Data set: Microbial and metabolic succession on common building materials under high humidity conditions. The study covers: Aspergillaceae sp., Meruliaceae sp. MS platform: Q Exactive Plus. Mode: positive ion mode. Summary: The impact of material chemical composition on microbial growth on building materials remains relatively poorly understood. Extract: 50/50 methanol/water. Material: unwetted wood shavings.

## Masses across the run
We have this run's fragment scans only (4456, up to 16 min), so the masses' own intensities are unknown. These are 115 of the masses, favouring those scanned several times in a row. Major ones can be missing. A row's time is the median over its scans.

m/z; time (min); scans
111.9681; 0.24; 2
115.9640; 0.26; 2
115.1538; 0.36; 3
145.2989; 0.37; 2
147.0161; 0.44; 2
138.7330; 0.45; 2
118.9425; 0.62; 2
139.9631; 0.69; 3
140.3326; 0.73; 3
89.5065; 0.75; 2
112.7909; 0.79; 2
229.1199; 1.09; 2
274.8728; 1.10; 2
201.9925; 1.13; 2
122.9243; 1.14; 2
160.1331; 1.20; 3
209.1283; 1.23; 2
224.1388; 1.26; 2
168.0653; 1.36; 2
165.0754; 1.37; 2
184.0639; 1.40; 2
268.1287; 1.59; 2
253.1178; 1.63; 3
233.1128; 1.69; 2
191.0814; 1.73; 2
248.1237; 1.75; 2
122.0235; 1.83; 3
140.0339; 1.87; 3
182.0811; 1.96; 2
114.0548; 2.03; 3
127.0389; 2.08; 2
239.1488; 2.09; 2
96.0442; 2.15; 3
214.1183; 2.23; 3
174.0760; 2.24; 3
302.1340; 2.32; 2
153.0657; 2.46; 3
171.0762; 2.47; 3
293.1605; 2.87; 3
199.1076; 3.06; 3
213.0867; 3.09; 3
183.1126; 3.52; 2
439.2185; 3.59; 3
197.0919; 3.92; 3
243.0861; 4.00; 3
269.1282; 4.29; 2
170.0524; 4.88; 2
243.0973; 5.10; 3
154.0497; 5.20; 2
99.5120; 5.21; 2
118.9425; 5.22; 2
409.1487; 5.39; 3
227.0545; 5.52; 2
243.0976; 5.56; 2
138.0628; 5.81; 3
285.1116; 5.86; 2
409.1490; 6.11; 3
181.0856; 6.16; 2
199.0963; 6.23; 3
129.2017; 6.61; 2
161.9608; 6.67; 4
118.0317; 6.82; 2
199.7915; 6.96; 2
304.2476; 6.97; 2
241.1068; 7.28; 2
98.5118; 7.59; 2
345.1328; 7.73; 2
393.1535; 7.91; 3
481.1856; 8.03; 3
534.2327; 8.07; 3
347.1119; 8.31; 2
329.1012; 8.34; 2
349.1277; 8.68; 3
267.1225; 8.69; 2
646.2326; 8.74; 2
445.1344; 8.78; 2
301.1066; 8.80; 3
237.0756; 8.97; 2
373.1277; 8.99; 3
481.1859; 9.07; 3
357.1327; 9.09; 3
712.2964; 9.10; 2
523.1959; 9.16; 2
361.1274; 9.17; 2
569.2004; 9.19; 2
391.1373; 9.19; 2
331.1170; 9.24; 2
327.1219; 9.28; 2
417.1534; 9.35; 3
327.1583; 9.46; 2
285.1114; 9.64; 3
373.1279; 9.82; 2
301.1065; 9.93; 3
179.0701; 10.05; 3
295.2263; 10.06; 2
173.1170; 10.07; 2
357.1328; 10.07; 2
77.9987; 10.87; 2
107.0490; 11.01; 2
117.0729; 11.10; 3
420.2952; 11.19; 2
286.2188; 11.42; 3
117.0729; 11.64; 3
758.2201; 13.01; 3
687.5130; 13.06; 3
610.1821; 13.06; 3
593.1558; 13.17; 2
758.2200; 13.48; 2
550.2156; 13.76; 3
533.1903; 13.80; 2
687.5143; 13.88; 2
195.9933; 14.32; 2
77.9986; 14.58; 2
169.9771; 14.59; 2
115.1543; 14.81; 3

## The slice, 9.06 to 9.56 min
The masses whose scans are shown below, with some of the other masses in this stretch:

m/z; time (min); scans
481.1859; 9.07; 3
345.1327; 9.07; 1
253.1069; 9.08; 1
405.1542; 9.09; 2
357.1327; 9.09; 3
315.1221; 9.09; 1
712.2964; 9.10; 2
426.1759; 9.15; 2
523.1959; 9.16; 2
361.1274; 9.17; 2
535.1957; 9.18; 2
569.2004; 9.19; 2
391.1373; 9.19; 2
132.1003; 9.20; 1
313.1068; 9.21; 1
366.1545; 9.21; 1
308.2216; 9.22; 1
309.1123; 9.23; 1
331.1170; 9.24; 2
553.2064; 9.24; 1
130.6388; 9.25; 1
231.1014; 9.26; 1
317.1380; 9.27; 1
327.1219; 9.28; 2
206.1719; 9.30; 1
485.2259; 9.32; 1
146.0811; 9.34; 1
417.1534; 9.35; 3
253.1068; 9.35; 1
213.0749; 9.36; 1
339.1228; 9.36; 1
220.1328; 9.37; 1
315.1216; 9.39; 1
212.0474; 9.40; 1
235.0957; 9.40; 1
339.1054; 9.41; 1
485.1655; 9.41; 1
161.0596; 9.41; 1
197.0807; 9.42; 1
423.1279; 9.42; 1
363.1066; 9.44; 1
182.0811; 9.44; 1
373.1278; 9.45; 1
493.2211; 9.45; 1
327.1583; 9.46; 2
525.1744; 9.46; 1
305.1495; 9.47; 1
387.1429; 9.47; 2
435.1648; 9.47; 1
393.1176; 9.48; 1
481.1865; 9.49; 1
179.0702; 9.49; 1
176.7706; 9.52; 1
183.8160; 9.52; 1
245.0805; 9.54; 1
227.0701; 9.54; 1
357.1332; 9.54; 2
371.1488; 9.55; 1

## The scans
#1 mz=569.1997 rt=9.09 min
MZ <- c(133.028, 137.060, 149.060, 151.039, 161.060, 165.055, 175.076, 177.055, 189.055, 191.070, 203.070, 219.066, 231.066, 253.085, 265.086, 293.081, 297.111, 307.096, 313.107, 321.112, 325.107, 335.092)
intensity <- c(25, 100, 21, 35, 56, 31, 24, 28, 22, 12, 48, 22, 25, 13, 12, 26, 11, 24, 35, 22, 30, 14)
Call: Formula candidates: C30H33O11+, score 0.22. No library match.

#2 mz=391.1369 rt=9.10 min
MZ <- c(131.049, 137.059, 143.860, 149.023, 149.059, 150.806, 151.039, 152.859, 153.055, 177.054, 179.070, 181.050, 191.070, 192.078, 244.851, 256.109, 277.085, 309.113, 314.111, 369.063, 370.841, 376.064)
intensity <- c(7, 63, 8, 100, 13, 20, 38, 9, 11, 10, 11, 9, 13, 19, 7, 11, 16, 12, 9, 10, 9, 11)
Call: Likely formula C20H22O8 ([M+H]+, ion C20H23O8+).
Peak assignments:
  131.049 C9H7O+
  137.059 C8H9O2+
  149.023 C8H5O3+
  149.059 C9H9O2+
  151.039 C8H7O3+
  153.055 C8H9O3+
  177.054 C10H9O3+
  179.070 C10H11O3+
  181.050 C9H9O4+
  191.070 C11H11O3+
  192.078 C11H12O3+•
  256.109 C16H16O3+•
  277.085 C18H13O3+
  309.113 C19H17O4+

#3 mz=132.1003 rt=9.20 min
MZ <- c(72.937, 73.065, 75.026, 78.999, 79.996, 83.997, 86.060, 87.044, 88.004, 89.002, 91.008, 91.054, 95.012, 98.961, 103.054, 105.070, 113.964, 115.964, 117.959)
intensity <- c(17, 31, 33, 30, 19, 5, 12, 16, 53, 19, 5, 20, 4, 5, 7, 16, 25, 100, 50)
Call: Low-mass fragments fit 87.044 C4H7O2+, 86.060 C4H8NO+. Formula: undetermined. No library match.

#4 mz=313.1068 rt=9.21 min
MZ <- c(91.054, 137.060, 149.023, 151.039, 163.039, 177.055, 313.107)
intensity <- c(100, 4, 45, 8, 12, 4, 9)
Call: Tentative composition C18H17O5+.
Peak assignments:
  91.054 C7H7+
  137.060 C8H9O2+
  149.023 C8H5O3+
  151.039 C8H7O3+
  163.039 C9H7O3+
  177.055 C10H9O3+
  313.107 C18H17O5+ precursor

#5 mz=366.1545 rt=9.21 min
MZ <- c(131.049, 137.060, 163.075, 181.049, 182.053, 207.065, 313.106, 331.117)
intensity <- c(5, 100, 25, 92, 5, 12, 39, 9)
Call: Likely formula C18H20O7 ([M+NH4]+, ion C18H24NO7+).
Peak assignments:
  131.049 C9H7O+
  137.060 C8H9O2+
  163.075 C10H11O2+
  181.049 C9H9O4+
  207.065 C11H11O4+
  313.106 C18H17O5+
  331.117 C18H19O6+
Chance of each structure for C18H20O7 [M+NH4]+:
  COc1cc(CC(CO)c2cc(C(=O)O)cc(OC)c2O)ccc1O 0.18
  something else 0.82

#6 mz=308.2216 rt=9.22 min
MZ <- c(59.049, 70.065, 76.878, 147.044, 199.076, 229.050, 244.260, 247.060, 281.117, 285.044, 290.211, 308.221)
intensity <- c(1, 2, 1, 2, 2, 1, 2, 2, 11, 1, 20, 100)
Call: Composition C18H30NO3+; not identified further.
Peak assignments:
  59.049 C3H7O+
  70.065 C4H8N+
  147.044 C9H7O2+
  290.211 C18H28NO2+
  308.221 C18H30NO3+ precursor
Chance of each structure for C18H29NO3 [M+H]+:
  O=C(O)CC1(CN2CC3(CCCCC3)CC2=O)CCCCC1 0.16
  something else 0.84

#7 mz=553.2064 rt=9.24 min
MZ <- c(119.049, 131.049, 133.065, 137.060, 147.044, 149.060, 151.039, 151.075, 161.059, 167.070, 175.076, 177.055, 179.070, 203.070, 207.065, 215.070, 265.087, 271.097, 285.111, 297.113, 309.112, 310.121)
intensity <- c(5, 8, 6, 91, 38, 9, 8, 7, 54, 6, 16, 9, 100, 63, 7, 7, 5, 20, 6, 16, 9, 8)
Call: Composition C30H33O10+; not identified further.
Peak assignments:
  119.049 C8H7O+
  131.049 C9H7O+
  133.065 C9H9O+
  137.060 C8H9O2+
  147.044 C9H7O2+
  149.060 C9H9O2+
  151.039 C8H7O3+
  151.075 C9H11O2+
  161.059 C10H9O2+
  167.070 C9H11O3+
  175.076 C11H11O2+
  177.055 C10H9O3+
  179.070 C10H11O3+
  203.070 C12H11O3+
  207.065 C11H11O4+
  215.070 C13H11O3+
  265.087 C17H13O3+
  271.097 C16H15O4+
  285.111 C17H17O4+
  297.113 C18H17O4+
  309.112 C19H17O4+

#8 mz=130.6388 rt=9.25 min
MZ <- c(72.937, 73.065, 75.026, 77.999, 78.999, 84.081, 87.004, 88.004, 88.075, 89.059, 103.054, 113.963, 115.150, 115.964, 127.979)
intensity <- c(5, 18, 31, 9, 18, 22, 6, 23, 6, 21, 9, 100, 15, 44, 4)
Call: Formula: undetermined. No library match.

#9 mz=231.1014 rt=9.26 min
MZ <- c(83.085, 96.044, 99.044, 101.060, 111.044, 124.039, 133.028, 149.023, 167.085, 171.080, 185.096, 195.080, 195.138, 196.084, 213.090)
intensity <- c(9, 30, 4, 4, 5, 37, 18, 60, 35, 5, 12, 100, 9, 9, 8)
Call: Likely formula C14H14O3 ([M+H]+, ion C14H15O3+).
Peak assignments:
  83.085 C6H11+
  99.044 C5H7O2+
  101.060 C5H9O2+
  111.044 C6H7O2+
  133.028 C8H5O2+
  149.023 C8H5O3+
  167.085 C13H11+
  171.080 C12H11O+
  185.096 C13H13O+
  195.080 C14H11O+
  213.090 C14H13O2+

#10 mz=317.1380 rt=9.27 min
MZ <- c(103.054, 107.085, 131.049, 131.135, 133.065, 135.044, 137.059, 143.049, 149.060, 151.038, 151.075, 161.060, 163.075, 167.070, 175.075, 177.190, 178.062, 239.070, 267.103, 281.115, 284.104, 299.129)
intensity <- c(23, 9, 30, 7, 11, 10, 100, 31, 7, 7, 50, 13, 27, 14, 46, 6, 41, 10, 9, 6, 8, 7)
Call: Composition C18H21O5+; not identified further.
Peak assignments:
  103.054 C8H7+
  107.085 C8H11+
  131.049 C9H7O+
  133.065 C9H9O+
  135.044 C8H7O2+
  137.059 C8H9O2+
  143.049 C10H7O+
  149.060 C9H9O2+
  151.038 C8H7O3+
  151.075 C9H11O2+
  161.060 C10H9O2+
  163.075 C10H11O2+
  167.070 C9H11O3+
  175.075 C11H11O2+
  178.062 C10H10O3+•
  239.070 C15H11O3+
  299.129 C18H19O4+

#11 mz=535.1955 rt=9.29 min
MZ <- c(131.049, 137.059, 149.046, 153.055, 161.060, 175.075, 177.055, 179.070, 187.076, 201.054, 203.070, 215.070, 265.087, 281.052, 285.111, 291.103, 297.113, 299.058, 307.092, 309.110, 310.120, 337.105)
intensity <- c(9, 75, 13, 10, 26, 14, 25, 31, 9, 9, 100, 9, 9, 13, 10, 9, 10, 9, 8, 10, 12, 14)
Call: Composition C30H31O9+; not identified further.
Peak assignments:
  131.049 C9H7O+
  137.059 C8H9O2+
  153.055 C8H9O3+
  161.060 C10H9O2+
  175.075 C11H11O2+
  177.055 C10H9O3+
  179.070 C10H11O3+
  187.076 C12H11O2+
  201.054 C12H9O3+
  203.070 C12H11O3+
  215.070 C13H11O3+
  265.087 C17H13O3+
  285.111 C17H17O4+
  291.103 C19H15O3+
  297.113 C18H17O4+
  309.110 C19H17O4+
  310.120 C19H18O4+•
  337.105 C20H17O5+

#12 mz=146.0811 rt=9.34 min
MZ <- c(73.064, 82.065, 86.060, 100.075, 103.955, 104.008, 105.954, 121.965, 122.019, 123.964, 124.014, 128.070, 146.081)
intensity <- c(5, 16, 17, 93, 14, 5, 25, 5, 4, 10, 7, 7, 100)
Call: Likely formula C6H11NO3 ([M+H]+, ion C6H12NO3+). Likely class: Carboxylic acids and derivatives.
Peak assignments:
  73.064 C4H9O+
  82.065 C5H8N+
  86.060 C4H8NO+
  100.075 C5H10NO+
  128.070 C6H10NO2+
  146.081 C6H12NO3+ precursor
Chance of each structure for C6H11NO3 [M+H]+:
  CN1CC(O)CC1C(=O)O 0.06
  O=C(O)C1CCC(O)CN1 0.06
  O=C(O)C1CC(O)CCN1 0.03
  something else 0.85

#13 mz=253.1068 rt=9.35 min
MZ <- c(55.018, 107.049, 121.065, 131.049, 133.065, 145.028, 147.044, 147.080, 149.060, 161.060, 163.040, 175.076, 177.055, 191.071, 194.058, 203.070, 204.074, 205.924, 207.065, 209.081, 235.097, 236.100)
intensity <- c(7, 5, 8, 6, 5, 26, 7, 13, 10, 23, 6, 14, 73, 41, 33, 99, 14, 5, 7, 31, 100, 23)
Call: Likely formula C13H16O5 ([M+H]+, ion C13H17O5+). Likely class: Cinnamic acids and derivatives.
Peak assignments:
  55.018 C3H3O+
  107.049 C7H7O+
  121.065 C8H9O+
  131.049 C9H7O+
  133.065 C9H9O+
  147.044 C9H7O2+
  147.080 C10H11O+
  149.060 C9H9O2+
  161.060 C10H9O2+
  163.040 C9H7O3+
  175.076 C11H11O2+
  177.055 C10H9O3+
  191.071 C11H11O3+
  194.058 C10H10O4+•
  203.070 C12H11O3+
  207.065 C11H11O4+
  209.081 C11H13O4+
  235.097 C13H15O4+

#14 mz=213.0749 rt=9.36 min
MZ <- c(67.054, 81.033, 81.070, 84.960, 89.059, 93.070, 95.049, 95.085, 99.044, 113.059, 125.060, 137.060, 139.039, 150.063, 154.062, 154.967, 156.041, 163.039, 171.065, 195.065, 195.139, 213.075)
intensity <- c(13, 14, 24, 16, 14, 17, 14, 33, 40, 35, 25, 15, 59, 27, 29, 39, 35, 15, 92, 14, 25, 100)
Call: Likely formula C10H12O5 ([M+H]+, ion C10H13O5+).
Peak assignments:
  67.054 C5H7+
  81.033 C5H5O+
  81.070 C6H9+
  89.059 C4H9O2+
  93.070 C7H9+
  95.049 C6H7O+
  95.085 C7H11+
  99.044 C5H7O2+
  113.059 C6H9O2+
  125.060 C7H9O2+
  137.060 C8H9O2+
  139.039 C7H7O3+
  154.062 C8H10O3+•
  156.041 C7H8O4+•
  163.039 C9H7O3+
  171.065 C8H11O4+
  195.065 C10H11O4+
  213.075 C10H13O5+ precursor

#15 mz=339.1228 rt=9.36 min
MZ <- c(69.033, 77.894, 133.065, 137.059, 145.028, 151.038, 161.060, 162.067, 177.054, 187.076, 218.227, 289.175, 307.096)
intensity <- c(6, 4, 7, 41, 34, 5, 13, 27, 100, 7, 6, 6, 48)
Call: Likely formula C20H18O5 ([M+H]+, ion C20H19O5+).
Peak assignments:
  69.033 C4H5O+
  133.065 C9H9O+
  137.059 C8H9O2+
  145.028 C9H5O2+
  151.038 C8H7O3+
  161.060 C10H9O2+
  162.067 C10H10O2+•
  177.054 C10H9O3+
  187.076 C12H11O2+
  307.096 C19H15O4+

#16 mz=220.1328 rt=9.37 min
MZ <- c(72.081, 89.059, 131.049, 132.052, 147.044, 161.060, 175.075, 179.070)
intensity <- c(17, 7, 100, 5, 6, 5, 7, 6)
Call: Likely formula C13H17NO2 ([M+H]+, ion C13H18NO2+). Likely class: Cinnamic acids and derivatives.
Peak assignments:
  72.081 C4H10N+
  131.049 C9H7O+
  147.044 C9H7O2+
  161.060 C10H9O2+
  175.075 C11H11O2+
Chance of each structure for C13H17NO2 [M+H]+:
  CC(C)(N)COC(=O)C=Cc1ccccc1 (in silico) 0.21
  1-(dimethylamino)ethyl 3-phenylprop-2-enoate, CC(OC(=O)C=Cc1ccccc1)N(C)C 0.07
  something else 0.72

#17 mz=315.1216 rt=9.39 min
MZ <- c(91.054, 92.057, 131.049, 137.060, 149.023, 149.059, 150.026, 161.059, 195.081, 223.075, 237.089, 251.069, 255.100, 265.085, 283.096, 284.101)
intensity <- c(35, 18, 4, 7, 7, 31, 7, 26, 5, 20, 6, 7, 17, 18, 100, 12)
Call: Likely formula C18H18O5 ([M+H]+, ion C18H19O5+).
Peak assignments:
  91.054 C7H7+
  131.049 C9H7O+
  137.060 C8H9O2+
  149.023 C8H5O3+
  149.059 C9H9O2+
  161.059 C10H9O2+
  195.081 C14H11O+
  223.075 C15H11O2+
  237.089 C16H13O2+
  251.069 C16H11O3+
  255.100 C16H15O3+
  265.085 C17H13O3+
  283.096 C17H15O4+

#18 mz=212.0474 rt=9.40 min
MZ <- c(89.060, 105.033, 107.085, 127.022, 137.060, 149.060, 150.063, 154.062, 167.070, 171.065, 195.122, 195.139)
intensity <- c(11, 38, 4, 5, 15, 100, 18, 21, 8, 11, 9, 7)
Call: Formula candidates: C10H11ClNO2+, score 0.22. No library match.

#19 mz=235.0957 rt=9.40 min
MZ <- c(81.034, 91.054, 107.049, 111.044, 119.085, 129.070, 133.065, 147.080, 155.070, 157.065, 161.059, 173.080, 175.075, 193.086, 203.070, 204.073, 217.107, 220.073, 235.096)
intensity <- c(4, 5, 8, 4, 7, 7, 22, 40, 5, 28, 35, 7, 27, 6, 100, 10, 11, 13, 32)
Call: Appears at about the same time as scan 13, and the two masses fit one molecule, C13H16O5, as [M+H]+ there and [M+H-H2O]+ here. That would make the ion C13H15O4+.
Peak assignments:
  81.034 C5H5O+
  91.054 C7H7+
  107.049 C7H7O+
  111.044 C6H7O2+
  119.085 C9H11+
  129.070 C10H9+
  133.065 C9H9O+
  147.080 C10H11O+
  155.070 C8H11O3+
  157.065 C11H9O+
  161.059 C10H9O2+
  175.075 C11H11O2+
  193.086 C11H13O3+
  203.070 C12H11O3+
  220.073 C12H12O4+•
  235.096 C13H15O4+ precursor

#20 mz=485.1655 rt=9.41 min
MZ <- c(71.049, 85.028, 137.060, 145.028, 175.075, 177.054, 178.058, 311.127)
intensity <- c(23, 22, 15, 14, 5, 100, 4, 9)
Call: Composition C22H29O12+; not identified further.
Peak assignments:
  71.049 C4H7O+
  85.028 C4H5O2+
  137.060 C8H9O2+
  145.028 C9H5O2+
  175.075 C11H11O2+
  177.054 C10H9O3+
  311.127 C19H19O4+

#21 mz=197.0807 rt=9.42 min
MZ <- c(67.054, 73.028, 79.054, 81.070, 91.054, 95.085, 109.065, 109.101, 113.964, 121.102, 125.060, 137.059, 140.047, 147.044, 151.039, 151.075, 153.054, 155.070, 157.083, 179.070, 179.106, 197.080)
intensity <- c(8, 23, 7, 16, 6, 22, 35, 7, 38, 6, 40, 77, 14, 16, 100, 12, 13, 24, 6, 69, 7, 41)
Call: Composition C10H13O4+; not identified further. May be an in-source fragment.
Peak assignments:
  67.054 C5H7+
  73.028 C3H5O2+
  79.054 C6H7+
  81.070 C6H9+
  91.054 C7H7+
  95.085 C7H11+
  109.065 C7H9O+
  109.101 C8H13+
  125.060 C7H9O2+
  137.059 C8H9O2+
  140.047 C7H8O3+•
  147.044 C9H7O2+
  151.039 C8H7O3+
  151.075 C9H11O2+
  153.054 C8H9O3+
  155.070 C8H11O3+
  179.070 C10H11O3+
  197.080 C10H13O4+ precursor

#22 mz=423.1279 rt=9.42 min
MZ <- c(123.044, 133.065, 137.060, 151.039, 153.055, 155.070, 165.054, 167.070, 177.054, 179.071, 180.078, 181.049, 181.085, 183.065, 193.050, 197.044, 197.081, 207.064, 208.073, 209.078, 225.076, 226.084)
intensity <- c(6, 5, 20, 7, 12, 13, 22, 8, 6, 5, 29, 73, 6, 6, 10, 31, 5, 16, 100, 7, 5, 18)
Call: Likely formula C20H22O10 ([M+H]+, ion C20H23O10+).
Peak assignments:
  123.044 C7H7O2+
  133.065 C9H9O+
  137.060 C8H9O2+
  151.039 C8H7O3+
  153.055 C8H9O3+
  155.070 C8H11O3+
  165.054 C9H9O3+
  167.070 C9H11O3+
  177.054 C10H9O3+
  179.071 C10H11O3+
  180.078 C10H12O3+•
  181.049 C9H9O4+
  181.085 C10H13O3+
  183.065 C9H11O4+
  193.050 C10H9O4+
  197.044 C9H9O5+
  197.081 C10H13O4+
  207.064 C11H11O4+
  208.073 C11H12O4+•
  225.076 C11H13O5+
  226.084 C11H14O5+•
Chance of each structure for C20H22O10 [M+H]+:
  COc1cc(C(=O)C(CO)Oc2c(OC)cc(C(=O)O)cc2OC)cc(OC)c1O 0.47
  something else 0.53

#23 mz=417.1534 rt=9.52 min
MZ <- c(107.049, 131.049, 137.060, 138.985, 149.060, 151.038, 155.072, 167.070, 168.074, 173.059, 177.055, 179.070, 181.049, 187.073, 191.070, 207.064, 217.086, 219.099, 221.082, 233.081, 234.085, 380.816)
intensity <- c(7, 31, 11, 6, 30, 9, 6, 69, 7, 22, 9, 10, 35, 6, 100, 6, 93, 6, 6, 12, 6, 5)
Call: Composition C22H25O8+; not identified further. Likely class: Furanoid lignans.
Peak assignments:
  107.049 C7H7O+
  131.049 C9H7O+
  137.060 C8H9O2+
  149.060 C9H9O2+
  167.070 C9H11O3+
  173.059 C11H9O2+
  177.055 C10H9O3+
  179.070 C10H11O3+
  181.049 C9H9O4+
  191.070 C11H11O3+
  207.064 C11H11O4+
  217.086 C13H13O3+
  233.081 C13H13O4+

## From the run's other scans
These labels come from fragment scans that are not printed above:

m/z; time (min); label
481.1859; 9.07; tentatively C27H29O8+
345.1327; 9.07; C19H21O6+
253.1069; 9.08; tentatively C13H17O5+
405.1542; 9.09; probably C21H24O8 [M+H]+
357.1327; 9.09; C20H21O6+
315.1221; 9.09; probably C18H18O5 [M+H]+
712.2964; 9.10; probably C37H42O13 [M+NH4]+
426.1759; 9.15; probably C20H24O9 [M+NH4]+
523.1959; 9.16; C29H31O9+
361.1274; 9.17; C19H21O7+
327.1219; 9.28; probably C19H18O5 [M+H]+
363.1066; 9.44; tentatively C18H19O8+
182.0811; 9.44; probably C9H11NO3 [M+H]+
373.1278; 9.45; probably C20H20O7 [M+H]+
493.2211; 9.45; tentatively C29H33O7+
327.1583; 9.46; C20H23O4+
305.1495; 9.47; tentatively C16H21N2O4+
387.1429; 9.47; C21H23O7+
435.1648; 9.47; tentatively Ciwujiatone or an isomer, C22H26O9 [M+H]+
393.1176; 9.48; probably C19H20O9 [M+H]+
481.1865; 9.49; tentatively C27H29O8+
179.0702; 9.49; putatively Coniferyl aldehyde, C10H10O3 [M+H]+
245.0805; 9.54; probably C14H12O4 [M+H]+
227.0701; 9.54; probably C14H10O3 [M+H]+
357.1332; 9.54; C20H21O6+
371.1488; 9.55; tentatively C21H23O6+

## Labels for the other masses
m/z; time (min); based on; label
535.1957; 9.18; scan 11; C30H31O9+
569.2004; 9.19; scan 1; unknown
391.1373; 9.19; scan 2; probably C20H22O8 [M+H]+
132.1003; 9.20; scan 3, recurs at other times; unknown (perhaps background, or a peak's tail)
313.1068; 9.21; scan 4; tentatively C18H17O5+
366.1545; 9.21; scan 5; probably C18H20O7 [M+NH4]+
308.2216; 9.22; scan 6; C18H30NO3+
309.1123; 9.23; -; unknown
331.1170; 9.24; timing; probably [M+H-H2O]+ of the molecule that gives 366.1545 (C18H20O7)
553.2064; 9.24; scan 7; C30H33O10+
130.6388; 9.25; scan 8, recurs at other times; unknown (perhaps background, or a peak's tail)
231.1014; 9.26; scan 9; probably C14H14O3 [M+H]+
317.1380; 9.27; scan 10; C18H21O5+
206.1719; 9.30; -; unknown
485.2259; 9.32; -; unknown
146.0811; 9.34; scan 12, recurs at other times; probably C6H11NO3 [M+H]+ (perhaps background, or a peak's tail)
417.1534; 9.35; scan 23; C22H25O8+
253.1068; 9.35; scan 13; probably C13H16O5 [M+H]+
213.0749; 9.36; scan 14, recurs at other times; probably C10H12O5 [M+H]+ (perhaps background, or a peak's tail)
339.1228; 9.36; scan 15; probably C20H18O5 [M+H]+
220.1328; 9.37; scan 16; probably C13H17NO2 [M+H]+
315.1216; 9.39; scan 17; probably C18H18O5 [M+H]+
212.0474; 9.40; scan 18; unknown
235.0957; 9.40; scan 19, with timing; probably [M+H-H2O]+ of the molecule that gives 253.1068 (C13H16O5)
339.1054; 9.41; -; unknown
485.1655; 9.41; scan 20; C22H29O12+
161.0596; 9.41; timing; probably [M+H-H2O]+ of the molecule that gives 179.0702 (putatively Coniferyl aldehyde)
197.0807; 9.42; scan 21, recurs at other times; C10H13O4+ (perhaps background, or a peak's tail)
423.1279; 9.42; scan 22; probably C20H22O10 [M+H]+
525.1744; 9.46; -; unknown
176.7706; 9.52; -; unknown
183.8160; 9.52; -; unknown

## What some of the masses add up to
- At 9.21 min, 2 masses probably come from one molecule, C18H20O7: 366.1545 [M+NH4]+ and 331.1170 [M+H-H2O]+.
- At 9.35 min, 2 masses probably come from one molecule, C13H16O5: 253.1068 [M+H]+ and 235.0957 [M+H-H2O]+.
- At 9.49 min, 2 masses probably come from one molecule, putatively Coniferyl aldehyde (C10H10O3): 179.0702 [M+H]+ and 161.0596 [M+H-H2O]+.